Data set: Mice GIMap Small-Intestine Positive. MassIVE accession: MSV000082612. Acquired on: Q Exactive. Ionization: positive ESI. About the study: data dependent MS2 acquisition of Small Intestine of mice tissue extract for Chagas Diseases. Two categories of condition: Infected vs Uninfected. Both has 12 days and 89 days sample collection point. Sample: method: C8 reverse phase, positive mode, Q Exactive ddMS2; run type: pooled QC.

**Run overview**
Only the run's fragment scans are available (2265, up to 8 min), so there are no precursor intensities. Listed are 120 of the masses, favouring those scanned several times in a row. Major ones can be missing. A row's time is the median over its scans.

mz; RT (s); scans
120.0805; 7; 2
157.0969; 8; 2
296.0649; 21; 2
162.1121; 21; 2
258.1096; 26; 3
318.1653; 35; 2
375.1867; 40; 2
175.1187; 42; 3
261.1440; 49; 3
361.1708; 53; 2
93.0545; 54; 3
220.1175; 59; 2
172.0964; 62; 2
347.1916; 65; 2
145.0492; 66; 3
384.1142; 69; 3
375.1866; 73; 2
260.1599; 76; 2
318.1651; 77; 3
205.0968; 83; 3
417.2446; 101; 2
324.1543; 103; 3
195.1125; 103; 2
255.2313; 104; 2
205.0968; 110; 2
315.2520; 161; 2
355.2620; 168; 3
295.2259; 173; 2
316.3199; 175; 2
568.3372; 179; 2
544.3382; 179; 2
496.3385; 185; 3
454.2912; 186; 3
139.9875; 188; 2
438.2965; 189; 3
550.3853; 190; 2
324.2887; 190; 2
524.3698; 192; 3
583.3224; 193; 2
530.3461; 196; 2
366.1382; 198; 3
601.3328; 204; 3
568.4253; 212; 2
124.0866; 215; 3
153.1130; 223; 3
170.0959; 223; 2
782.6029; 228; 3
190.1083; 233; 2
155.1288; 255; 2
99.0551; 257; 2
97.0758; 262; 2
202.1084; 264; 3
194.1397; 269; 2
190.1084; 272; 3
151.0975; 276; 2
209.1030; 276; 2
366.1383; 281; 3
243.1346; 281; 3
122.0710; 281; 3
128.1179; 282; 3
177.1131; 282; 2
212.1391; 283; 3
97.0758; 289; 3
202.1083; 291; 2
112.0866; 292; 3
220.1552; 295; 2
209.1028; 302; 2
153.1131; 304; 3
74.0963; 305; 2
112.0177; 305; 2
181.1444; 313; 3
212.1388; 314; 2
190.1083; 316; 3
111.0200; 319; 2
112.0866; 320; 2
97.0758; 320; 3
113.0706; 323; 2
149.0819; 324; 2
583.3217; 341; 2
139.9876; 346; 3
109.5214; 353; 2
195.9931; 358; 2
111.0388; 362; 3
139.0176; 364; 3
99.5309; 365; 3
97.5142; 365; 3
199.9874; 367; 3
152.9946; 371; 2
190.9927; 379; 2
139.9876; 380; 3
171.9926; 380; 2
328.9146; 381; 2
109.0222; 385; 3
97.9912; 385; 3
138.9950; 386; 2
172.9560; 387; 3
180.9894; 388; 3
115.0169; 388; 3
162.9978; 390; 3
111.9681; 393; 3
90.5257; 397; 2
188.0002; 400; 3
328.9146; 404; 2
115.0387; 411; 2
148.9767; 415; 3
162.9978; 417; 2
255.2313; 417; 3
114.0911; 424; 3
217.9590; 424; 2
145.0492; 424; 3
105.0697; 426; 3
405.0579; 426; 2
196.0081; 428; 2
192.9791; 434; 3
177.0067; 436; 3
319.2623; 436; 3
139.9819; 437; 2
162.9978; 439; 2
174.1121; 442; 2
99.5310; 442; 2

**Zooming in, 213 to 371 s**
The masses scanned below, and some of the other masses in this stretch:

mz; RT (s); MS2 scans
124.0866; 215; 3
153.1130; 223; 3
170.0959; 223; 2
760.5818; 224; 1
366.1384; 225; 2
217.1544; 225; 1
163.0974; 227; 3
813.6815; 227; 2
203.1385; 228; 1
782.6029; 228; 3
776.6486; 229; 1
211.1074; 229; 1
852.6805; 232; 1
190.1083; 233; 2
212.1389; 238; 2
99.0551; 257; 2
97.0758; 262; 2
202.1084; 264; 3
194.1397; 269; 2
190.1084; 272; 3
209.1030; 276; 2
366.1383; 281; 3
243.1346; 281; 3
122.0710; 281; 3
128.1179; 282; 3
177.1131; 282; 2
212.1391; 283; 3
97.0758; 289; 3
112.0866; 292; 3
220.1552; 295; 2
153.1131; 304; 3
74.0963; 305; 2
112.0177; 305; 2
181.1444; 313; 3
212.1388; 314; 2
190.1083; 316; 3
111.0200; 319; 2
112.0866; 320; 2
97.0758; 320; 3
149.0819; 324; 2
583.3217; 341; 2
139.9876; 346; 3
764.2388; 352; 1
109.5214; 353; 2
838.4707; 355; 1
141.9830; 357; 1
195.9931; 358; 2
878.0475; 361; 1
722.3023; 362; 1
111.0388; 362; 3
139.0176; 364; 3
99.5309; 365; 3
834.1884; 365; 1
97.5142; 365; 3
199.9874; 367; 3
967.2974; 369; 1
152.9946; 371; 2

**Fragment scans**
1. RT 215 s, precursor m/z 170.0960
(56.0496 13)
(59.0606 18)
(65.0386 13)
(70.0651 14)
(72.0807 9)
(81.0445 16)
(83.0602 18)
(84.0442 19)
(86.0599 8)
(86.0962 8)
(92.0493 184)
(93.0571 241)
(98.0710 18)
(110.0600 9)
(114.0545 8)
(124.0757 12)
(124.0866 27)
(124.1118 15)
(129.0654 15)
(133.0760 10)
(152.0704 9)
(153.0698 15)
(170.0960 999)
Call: Composition C12H12N+; not identified further. Class: Benzene and substituted derivatives.
Peak assignments: 170.0960 precursor; 153.0698 C12H9+ loss of NH3; 93.0571 C6H7N+•; 92.0493 C6H6N+ loss of C6H6; 70.0651 C4H8N+; 65.0386 C5H5+; 56.0496 C3H6N+

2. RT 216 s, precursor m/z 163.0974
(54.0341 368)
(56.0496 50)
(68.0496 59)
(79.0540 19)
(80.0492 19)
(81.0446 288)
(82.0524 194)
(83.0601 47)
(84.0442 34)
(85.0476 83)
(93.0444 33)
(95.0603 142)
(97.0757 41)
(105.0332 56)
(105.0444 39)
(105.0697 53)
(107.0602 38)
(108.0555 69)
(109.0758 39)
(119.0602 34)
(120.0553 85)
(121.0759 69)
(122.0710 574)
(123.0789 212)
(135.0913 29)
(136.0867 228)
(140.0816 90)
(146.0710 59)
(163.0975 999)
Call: Composition C8H11N4+; not identified further.
Peak assignments: 163.0975 precursor; 146.0710 C8H8N3+ loss of NH3; 136.0867 C7H10N3+ loss of HCN; 123.0789 C6H9N3+•; 122.0710 C6H8N3+ loss of C2H3N; 121.0759 C7H9N2+ loss of CH2N2; 120.0553 C6H6N3+ loss of C2H5N; 119.0602 C7H7N2+ loss of CH4N2; 109.0758 C6H9N2+ loss of C2H2N2; 108.0555 C5H6N3+ loss of C3H5N; 107.0602 C6H7N2+ loss of C2H4N2; 105.0444 C6H5N2+ loss of C2H6N2; 97.0757 C5H9N2+ loss of C3H2N2; 95.0603 C5H7N2+ loss of C3H4N2; 93.0444 C5H5N2+ loss of C3H6N2; 83.0601 C4H7N2+ loss of C4H4N2; 81.0446 C4H5N2+ loss of C4H6N2; 68.0496 C4H6N+ loss of C4H5N3; 56.0496 C3H6N+; 54.0341 C3H4N+

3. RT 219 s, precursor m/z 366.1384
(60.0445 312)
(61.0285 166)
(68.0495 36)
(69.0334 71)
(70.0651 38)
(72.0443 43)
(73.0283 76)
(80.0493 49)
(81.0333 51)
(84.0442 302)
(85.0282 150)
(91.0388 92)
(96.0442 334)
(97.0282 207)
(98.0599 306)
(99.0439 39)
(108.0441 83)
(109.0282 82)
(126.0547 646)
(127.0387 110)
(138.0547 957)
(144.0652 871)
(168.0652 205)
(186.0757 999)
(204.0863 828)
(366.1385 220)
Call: Composition C14H24NO10+; not identified further. Class: Organooxygen compounds.
Peak assignments: 366.1385 precursor; 204.0863 C8H14NO5+; 186.0757 C8H12NO4+; 168.0652 C8H10NO3+; 144.0652 C6H10NO3+; 138.0547 C7H8NO2+; 127.0387 C6H7O3+; 126.0547 C6H8NO2+; 109.0282 C6H5O2+; 108.0441 C6H6NO+; 98.0599 C5H8NO+; 97.0282 C5H5O2+; 96.0442 C5H6NO+; 91.0388 C3H7O3+; 85.0282 C4H5O2+; 84.0442 C4H6NO+; 81.0333 C5H5O+; 80.0493 C5H6N+; 73.0283 C3H5O2+; 72.0443 C3H6NO+; 69.0334 C4H5O+; 61.0285 C2H5O2+; 60.0445 C2H6NO+

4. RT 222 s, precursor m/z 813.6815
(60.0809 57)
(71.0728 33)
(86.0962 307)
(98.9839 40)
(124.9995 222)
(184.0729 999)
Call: sphingomyelin; SM 42:2;O2; C47H93N2O6P; [M+H]+.
Peak assignments: 184.0729 C5H15NO4P+; 124.9995 C2H6O4P+; 98.9839 H4O4P+; 86.0962 C5H12N+; 60.0809 C3H10N+

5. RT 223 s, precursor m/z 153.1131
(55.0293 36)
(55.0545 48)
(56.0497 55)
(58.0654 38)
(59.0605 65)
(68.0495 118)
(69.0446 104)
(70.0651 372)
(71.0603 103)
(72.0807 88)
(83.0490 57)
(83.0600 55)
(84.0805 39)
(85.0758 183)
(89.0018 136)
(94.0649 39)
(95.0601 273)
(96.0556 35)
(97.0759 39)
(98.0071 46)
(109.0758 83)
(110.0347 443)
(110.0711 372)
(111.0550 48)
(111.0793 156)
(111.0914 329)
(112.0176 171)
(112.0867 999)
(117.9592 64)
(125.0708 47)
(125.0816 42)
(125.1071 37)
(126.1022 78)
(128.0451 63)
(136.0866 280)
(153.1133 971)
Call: Composition C7H13N4+; not identified further.
Peak assignments: 153.1133 precursor; 136.0866 C7H10N3+ loss of NH3; 126.1022 C6H12N3+ loss of HCN; 125.0816 C5H9N4+ loss of C2H4; 112.0867 C5H10N3+ loss of C2H3N; 111.0914 C6H11N2+ loss of CH2N2; 110.0711 C5H8N3+ loss of C2H5N; 109.0758 C6H9N2+ loss of CH4N2; 95.0601 C5H7N2+ loss of C2H6N2; 85.0758 C4H9N2+ loss of C3H4N2; 83.0600 C4H7N2+ loss of C3H6N2; 72.0807 C4H10N+ loss of C3H3N3; 71.0603 C3H7N2+ loss of C4H6N2; 70.0651 C4H8N+ loss of C3H5N3; 69.0446 C3H5N2+ loss of C4H8N2; 68.0495 C4H6N+ loss of C3H7N3; 59.0605 C2H7N2+ loss of C5H6N2; 56.0497 C3H6N+ loss of C4H7N3; 55.0545 C4H7+ loss of C3H6N4

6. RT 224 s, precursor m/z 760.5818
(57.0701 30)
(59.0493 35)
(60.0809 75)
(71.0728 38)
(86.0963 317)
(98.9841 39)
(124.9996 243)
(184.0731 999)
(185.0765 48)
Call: PC 34:1, C42H82NO8P, [M+H]+; phosphatidylcholine by its class-specific fragments.
Peak assignments: 184.0731 C5H15NO4P+; 124.9996 C2H6O4P+; 86.0963 C5H12N+; 60.0809 C3H10N+

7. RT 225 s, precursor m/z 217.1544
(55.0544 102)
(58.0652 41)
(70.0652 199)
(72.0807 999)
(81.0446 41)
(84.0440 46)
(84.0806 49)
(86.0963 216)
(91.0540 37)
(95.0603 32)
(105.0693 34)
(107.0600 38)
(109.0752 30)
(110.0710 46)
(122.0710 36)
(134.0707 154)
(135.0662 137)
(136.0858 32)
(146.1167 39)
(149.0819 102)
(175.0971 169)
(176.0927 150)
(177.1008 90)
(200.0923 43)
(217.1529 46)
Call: Composition C10H21N2O3+; not identified further.
Structure candidates for C10H20N2O3 [M+H]+, most likely first: 16% Valylvaline, CC(C)C(N)C(=O)NC(C(=O)O)C(C)C; 84% other
Peak assignments: 217.1529 precursor; 86.0963 C5H12N+; 84.0806 C5H10N+; 84.0440 C4H6NO+; 81.0446 C4H5N2+; 72.0807 C4H10N+; 70.0652 C4H8N+; 58.0652 C3H8N+; 55.0544 C4H7+

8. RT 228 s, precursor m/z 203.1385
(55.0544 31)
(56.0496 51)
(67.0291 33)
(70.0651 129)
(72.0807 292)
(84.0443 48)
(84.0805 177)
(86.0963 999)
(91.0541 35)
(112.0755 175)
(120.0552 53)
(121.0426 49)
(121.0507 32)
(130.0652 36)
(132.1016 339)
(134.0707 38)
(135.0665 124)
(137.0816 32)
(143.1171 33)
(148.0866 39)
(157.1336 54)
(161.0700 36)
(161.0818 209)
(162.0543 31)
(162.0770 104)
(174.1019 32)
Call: C9H19N2O3+; most likely C9H18N2O3 as [M+H]+. No structure assigned. Class: Carboxylic acids and derivatives.
Peak assignments: 157.1336 C8H17N2O+ loss of CH2O2; 132.1016 C6H14NO2+ loss of C3H5NO; 112.0755 C6H10NO+ loss of C3H9NO2; 86.0963 C5H12N+; 84.0805 C5H10N+; 84.0443 C4H6NO+; 72.0807 C4H10N+; 70.0651 C4H8N+; 56.0496 C3H6N+

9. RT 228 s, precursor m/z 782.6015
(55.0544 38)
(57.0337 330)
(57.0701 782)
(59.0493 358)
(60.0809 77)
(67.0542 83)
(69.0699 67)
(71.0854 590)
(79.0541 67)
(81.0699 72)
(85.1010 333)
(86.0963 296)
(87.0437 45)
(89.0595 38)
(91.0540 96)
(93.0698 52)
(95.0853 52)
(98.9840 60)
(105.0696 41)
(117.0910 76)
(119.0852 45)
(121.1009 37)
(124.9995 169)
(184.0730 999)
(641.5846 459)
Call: Precursor ion composition C45H85NO7P+; no structure assigned.
Peak assignments: 641.5846 C43H77O3+; 184.0730 C5H15NO4P+; 124.9995 C2H6O4P+; 119.0852 C9H11+; 117.0910 C6H13O2+; 105.0696 C8H9+; 98.9840 H4O4P+; 95.0853 C7H11+; 93.0698 C7H9+; 91.0540 C7H7+; 87.0437 C4H7O2+; 86.0963 C5H12N+; 85.1010 C6H13+; 81.0699 C6H9+; 79.0541 C6H7+; 71.0854 C5H11+; 69.0699 C5H9+; 67.0542 C5H7+; 60.0809 C3H10N+; 59.0493 C3H7O+; 57.0701 C4H9+; 57.0337 C3H5O+

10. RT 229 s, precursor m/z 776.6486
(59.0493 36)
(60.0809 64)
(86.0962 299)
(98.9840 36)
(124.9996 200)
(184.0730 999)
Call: [M+H]+ of PC O-36:0, C44H90NO7P (rule-based lipid annotation).
Peak assignments: 184.0730 C5H15NO4P+; 124.9996 C2H6O4P+; 86.0962 C5H12N+; 60.0809 C3H10N+

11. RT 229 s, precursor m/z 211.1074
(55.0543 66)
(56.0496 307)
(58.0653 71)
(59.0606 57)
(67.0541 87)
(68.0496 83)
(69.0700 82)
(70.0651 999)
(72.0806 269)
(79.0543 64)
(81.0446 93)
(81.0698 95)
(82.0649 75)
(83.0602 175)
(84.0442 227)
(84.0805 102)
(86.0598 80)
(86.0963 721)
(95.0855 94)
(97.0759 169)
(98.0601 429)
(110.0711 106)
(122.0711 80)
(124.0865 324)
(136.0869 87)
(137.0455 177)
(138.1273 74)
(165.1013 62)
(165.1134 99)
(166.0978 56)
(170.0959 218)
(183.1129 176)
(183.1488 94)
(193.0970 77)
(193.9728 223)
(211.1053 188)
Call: Composition C10H15N2O3+; not identified further.
Structure candidates for C10H14N2O3 [M+H]+, most likely first: 15% Cyclic-Pro-hyp, O=C1C2CC(O)CN2C(=O)C2CCCN12; 6% Pelopurin A, O=C1C2CCCN2C(=O)C2(O)CCCN12; 79% other
Peak assignments: 211.1053 precursor; 193.0970 C10H13N2O2+ loss of H2O; 183.1129 C9H15N2O2+ loss of CO; 165.1013 C9H13N2O+ loss of CH2O2; 98.0601 C5H8NO+; 97.0759 C5H9N2+; 95.0855 C7H11+; 86.0963 C5H12N+; 86.0598 C4H8NO+; 84.0805 C5H10N+; 84.0442 C4H6NO+; 83.0602 C4H7N2+; 82.0649 C5H8N+; 81.0698 C6H9+; 81.0446 C4H5N2+; 79.0543 C6H7+; 72.0806 C4H10N+; 70.0651 C4H8N+; 69.0700 C5H9+; 68.0496 C4H6N+; 67.0541 C5H7+; 59.0606 C2H7N2+; 58.0653 C3H8N+; 56.0496 C3H6N+; 55.0543 C4H7+

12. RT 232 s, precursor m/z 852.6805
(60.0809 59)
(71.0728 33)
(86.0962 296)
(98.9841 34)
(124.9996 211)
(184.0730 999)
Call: [M+H]+ of PC O-42:4, C50H94NO7P (rule-based lipid annotation). Sum composition; the individual chains are not resolved.
Peak assignments: 184.0730 C5H15NO4P+; 124.9996 C2H6O4P+; 86.0962 C5H12N+; 60.0809 C3H10N+

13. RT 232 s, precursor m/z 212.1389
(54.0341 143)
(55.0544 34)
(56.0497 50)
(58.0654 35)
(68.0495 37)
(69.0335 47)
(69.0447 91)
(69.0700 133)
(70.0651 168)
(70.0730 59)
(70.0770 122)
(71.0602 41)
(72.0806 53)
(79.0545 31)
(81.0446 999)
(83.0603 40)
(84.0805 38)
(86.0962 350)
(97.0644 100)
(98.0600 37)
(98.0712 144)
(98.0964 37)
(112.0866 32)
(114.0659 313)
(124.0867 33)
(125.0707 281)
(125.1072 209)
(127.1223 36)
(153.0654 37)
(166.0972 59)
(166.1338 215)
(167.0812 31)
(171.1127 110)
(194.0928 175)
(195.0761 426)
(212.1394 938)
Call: C10H18N3O2+; most likely C10H17N3O2 as [M+H]+. No structure assigned. Class: Carboxylic acids and derivatives.
Peak assignments: 212.1394 precursor; 171.1127 C8H15N2O2+ loss of C2H3N; 166.1338 C9H16N3+ loss of CH2O2; 166.0972 C8H12N3O+ loss of C2H6O; 125.1072 C7H13N2+ loss of C3H5NO2; 125.0707 C6H9N2O+ loss of C4H9NO; 114.0659 C4H8N3O+ loss of C6H10O; 98.0712 C4H8N3+; 97.0644 C6H9O+; 86.0962 C5H12N+; 81.0446 C4H5N2+; 72.0806 C4H10N+; 71.0602 C3H7N2+; 70.0651 C4H8N+; 69.0700 C5H9+; 69.0447 C3H5N2+; 69.0335 C4H5O+; 56.0497 C3H6N+; 54.0341 C3H4N+

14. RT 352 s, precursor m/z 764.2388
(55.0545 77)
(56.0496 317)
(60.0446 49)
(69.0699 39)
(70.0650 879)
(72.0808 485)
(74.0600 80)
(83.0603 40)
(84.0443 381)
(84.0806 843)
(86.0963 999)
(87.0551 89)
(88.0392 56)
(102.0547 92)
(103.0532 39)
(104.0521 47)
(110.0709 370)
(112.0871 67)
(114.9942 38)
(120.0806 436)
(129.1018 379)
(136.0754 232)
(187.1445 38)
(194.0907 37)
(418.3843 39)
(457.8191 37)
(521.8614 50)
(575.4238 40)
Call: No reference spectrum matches. Formula: undetermined. Fragments with one fitting formula: 136.0754 C8H10NO+, 129.1018 C6H13N2O+, 120.0806 C8H10N+, 110.0709 C5H8N3+, 102.0547 C4H8NO2+, 88.0392 C3H6NO2+, 87.0551 C3H7N2O+, 86.0963 C5H12N+, 84.0806 C5H10N+, 84.0443 C4H6NO+, 74.0600 C3H8NO+, 72.0808 C4H10N+, 70.0650 C4H8N+, 56.0496 C3H6N+, 55.0545 C4H7+. Often a marker: 136.0754 (tyrosine immonium), 120.0806 (phenylalanine immonium), 110.0709 (histidine immonium); isomers are possible.

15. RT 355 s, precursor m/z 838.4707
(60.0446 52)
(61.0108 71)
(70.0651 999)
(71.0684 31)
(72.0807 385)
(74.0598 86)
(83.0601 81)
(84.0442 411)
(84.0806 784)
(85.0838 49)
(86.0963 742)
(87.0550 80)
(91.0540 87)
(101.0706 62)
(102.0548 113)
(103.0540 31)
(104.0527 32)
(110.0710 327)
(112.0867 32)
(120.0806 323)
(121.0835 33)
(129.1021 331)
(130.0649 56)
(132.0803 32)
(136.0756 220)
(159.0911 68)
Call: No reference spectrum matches. Formula: undetermined. Fragments with one fitting formula: 159.0911 C10H11N2+, 136.0756 C8H10NO+, 130.0649 C9H8N+, 129.1021 C6H13N2O+, 120.0806 C8H10N+, 110.0710 C5H8N3+, 102.0548 C4H8NO2+, 101.0706 C4H9N2O+, 91.0540 C7H7+, 87.0550 C3H7N2O+, 86.0963 C5H12N+, 84.0806 C5H10N+, 84.0442 C4H6NO+, 83.0601 C4H7N2+, 74.0598 C3H8NO+, 72.0807 C4H10N+, 70.0651 C4H8N+, 60.0446 C2H6NO+. Often a marker: 136.0756 (tyrosine immonium), 120.0806 (phenylalanine immonium), 110.0710 (histidine immonium); isomers are possible.

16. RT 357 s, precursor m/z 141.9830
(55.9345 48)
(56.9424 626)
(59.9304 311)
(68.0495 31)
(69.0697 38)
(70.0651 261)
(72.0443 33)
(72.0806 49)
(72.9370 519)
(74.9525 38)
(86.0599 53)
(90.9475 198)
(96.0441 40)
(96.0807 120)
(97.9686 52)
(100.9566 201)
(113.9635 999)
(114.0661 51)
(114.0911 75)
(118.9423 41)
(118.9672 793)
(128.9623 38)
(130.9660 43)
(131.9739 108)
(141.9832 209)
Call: Likely inorganic or metal-containing ion. A better scan would help confirm this.

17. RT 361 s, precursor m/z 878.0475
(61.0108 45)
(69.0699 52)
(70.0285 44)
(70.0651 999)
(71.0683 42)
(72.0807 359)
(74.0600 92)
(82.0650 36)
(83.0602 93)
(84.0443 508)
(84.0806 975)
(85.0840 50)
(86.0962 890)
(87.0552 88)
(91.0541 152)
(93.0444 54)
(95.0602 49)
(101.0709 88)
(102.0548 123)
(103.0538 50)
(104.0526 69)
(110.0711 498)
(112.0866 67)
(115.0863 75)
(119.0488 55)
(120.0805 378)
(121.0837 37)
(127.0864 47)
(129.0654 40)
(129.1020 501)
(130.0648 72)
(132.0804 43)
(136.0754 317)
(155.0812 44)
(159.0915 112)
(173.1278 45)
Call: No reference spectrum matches. Formula: undetermined. Fragments with one fitting formula: 159.0915 C10H11N2+, 136.0754 C8H10NO+, 130.0648 C9H8N+, 129.1020 C6H13N2O+, 120.0805 C8H10N+, 115.0863 C5H11N2O+, 112.0866 C5H10N3+, 110.0711 C5H8N3+, 102.0548 C4H8NO2+, 101.0709 C4H9N2O+, 93.0444 C5H5N2+, 91.0541 C7H7+, 87.0552 C3H7N2O+, 86.0962 C5H12N+, 84.0806 C5H10N+, 84.0443 C4H6NO+, 83.0602 C4H7N2+, 74.0600 C3H8NO+, 72.0807 C4H10N+, 70.0651 C4H8N+, 69.0699 C5H9+. Often a marker: 136.0754 (tyrosine immonium), 120.0805 (phenylalanine immonium), 110.0711 (histidine immonium); isomers are possible.

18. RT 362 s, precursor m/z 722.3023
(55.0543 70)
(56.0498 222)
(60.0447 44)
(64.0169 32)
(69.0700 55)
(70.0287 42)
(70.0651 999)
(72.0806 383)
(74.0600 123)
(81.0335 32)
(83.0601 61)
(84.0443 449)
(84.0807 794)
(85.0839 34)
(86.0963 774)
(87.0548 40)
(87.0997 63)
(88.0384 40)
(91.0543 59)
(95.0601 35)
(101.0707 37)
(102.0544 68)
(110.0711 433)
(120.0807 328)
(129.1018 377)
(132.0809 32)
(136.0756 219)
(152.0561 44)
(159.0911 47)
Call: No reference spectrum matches. Formula: undetermined. Fragments with one fitting formula: 136.0756 C8H10NO+, 129.1018 C6H13N2O+, 120.0807 C8H10N+, 110.0711 C5H8N3+, 102.0544 C4H8NO2+, 91.0543 C7H7+, 86.0963 C5H12N+, 84.0807 C5H10N+, 84.0443 C4H6NO+, 83.0601 C4H7N2+, 74.0600 C3H8NO+, 72.0806 C4H10N+, 70.0651 C4H8N+, 69.0700 C5H9+, 56.0498 C3H6N+, 55.0543 C4H7+. Often a marker: 136.0756 (tyrosine immonium), 120.0807 (phenylalanine immonium), 110.0711 (histidine immonium); isomers are possible.

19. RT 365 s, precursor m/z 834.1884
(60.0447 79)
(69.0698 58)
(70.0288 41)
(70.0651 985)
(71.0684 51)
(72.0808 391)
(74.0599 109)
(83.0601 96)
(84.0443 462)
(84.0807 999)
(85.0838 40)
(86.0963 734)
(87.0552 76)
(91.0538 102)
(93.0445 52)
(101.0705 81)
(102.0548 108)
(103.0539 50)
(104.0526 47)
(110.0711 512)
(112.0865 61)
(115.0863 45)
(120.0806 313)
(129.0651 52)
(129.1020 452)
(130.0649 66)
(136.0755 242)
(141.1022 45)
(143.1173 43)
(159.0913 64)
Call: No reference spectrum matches. Formula: undetermined. Fragments with one fitting formula: 159.0913 C10H11N2+, 136.0755 C8H10NO+, 130.0649 C9H8N+, 129.1020 C6H13N2O+, 129.0651 C5H9N2O2+, 120.0806 C8H10N+, 112.0865 C5H10N3+, 110.0711 C5H8N3+, 103.0539 C8H7+, 102.0548 C4H8NO2+, 101.0705 C4H9N2O+, 93.0445 C5H5N2+, 91.0538 C7H7+, 87.0552 C3H7N2O+, 86.0963 C5H12N+, 84.0807 C5H10N+, 84.0443 C4H6NO+, 83.0601 C4H7N2+, 74.0599 C3H8NO+, 72.0808 C4H10N+, 70.0651 C4H8N+, 69.0698 C5H9+, 60.0447 C2H6NO+. Often a marker: 136.0755 (tyrosine immonium), 120.0806 (phenylalanine immonium), 110.0711 (histidine immonium); isomers are possible.

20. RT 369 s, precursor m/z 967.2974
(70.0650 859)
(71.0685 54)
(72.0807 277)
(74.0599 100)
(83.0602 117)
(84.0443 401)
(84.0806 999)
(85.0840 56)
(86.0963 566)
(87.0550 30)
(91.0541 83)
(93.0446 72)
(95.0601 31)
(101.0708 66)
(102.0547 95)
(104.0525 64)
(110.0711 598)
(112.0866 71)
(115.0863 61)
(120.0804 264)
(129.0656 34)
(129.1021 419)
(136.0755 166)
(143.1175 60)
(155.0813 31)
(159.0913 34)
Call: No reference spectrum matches. Formula: undetermined. Fragments with one fitting formula: 143.1175 C7H15N2O+, 136.0755 C8H10NO+, 129.1021 C6H13N2O+, 120.0804 C8H10N+, 115.0863 C5H11N2O+, 112.0866 C5H10N3+, 110.0711 C5H8N3+, 102.0547 C4H8NO2+, 101.0708 C4H9N2O+, 93.0446 C5H5N2+, 91.0541 C7H7+, 86.0963 C5H12N+, 84.0806 C5H10N+, 84.0443 C4H6NO+, 83.0602 C4H7N2+, 74.0599 C3H8NO+, 72.0807 C4H10N+, 70.0650 C4H8N+. Often a marker: 136.0755 (tyrosine immonium), 120.0804 (phenylalanine immonium), 110.0711 (histidine immonium); isomers are possible.

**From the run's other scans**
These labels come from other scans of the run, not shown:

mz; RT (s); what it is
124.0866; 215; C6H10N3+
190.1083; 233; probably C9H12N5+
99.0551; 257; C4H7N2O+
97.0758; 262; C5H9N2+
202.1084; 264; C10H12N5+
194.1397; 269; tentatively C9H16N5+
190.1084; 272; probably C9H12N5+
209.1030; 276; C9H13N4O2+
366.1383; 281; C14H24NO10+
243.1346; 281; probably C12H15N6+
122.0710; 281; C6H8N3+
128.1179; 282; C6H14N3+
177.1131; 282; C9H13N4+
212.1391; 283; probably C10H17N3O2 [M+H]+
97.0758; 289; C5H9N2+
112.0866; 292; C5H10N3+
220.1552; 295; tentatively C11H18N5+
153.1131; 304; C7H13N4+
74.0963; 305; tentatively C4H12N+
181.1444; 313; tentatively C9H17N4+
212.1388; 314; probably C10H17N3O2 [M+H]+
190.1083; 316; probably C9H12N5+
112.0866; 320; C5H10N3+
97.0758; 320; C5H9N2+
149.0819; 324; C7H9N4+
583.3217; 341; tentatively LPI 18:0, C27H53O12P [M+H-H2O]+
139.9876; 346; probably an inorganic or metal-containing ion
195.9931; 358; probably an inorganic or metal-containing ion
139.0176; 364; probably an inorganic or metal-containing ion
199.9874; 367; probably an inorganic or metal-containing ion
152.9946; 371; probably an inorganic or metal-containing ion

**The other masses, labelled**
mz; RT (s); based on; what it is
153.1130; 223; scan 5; C7H13N4+
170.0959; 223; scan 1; C12H12N+
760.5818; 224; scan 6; PC 34:1, C42H82NO8P [M+H]+
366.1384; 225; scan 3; C14H24NO10+
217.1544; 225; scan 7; C10H21N2O3+
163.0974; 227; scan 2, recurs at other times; C8H11N4+ (perhaps background, or a peak's tail)
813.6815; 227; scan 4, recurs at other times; SM 42:2;O2, C47H93N2O6P [M+H]+ (perhaps background, or a peak's tail)
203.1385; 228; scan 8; probably C9H18N2O3 [M+H]+
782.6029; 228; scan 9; C45H85NO7P+
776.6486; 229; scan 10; PC O-36:0, C44H90NO7P [M+H]+
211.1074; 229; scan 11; C10H15N2O3+
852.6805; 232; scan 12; PC O-42:4, C50H94NO7P [M+H]+
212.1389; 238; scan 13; probably C10H17N3O2 [M+H]+
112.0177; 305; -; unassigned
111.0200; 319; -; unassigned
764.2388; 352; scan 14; unassigned
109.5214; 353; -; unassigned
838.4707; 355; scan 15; unassigned
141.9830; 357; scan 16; probably an inorganic or metal-containing ion
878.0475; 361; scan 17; unassigned
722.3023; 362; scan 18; unassigned
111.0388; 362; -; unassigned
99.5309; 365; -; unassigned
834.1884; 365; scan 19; unassigned
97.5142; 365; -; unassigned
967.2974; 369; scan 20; unassigned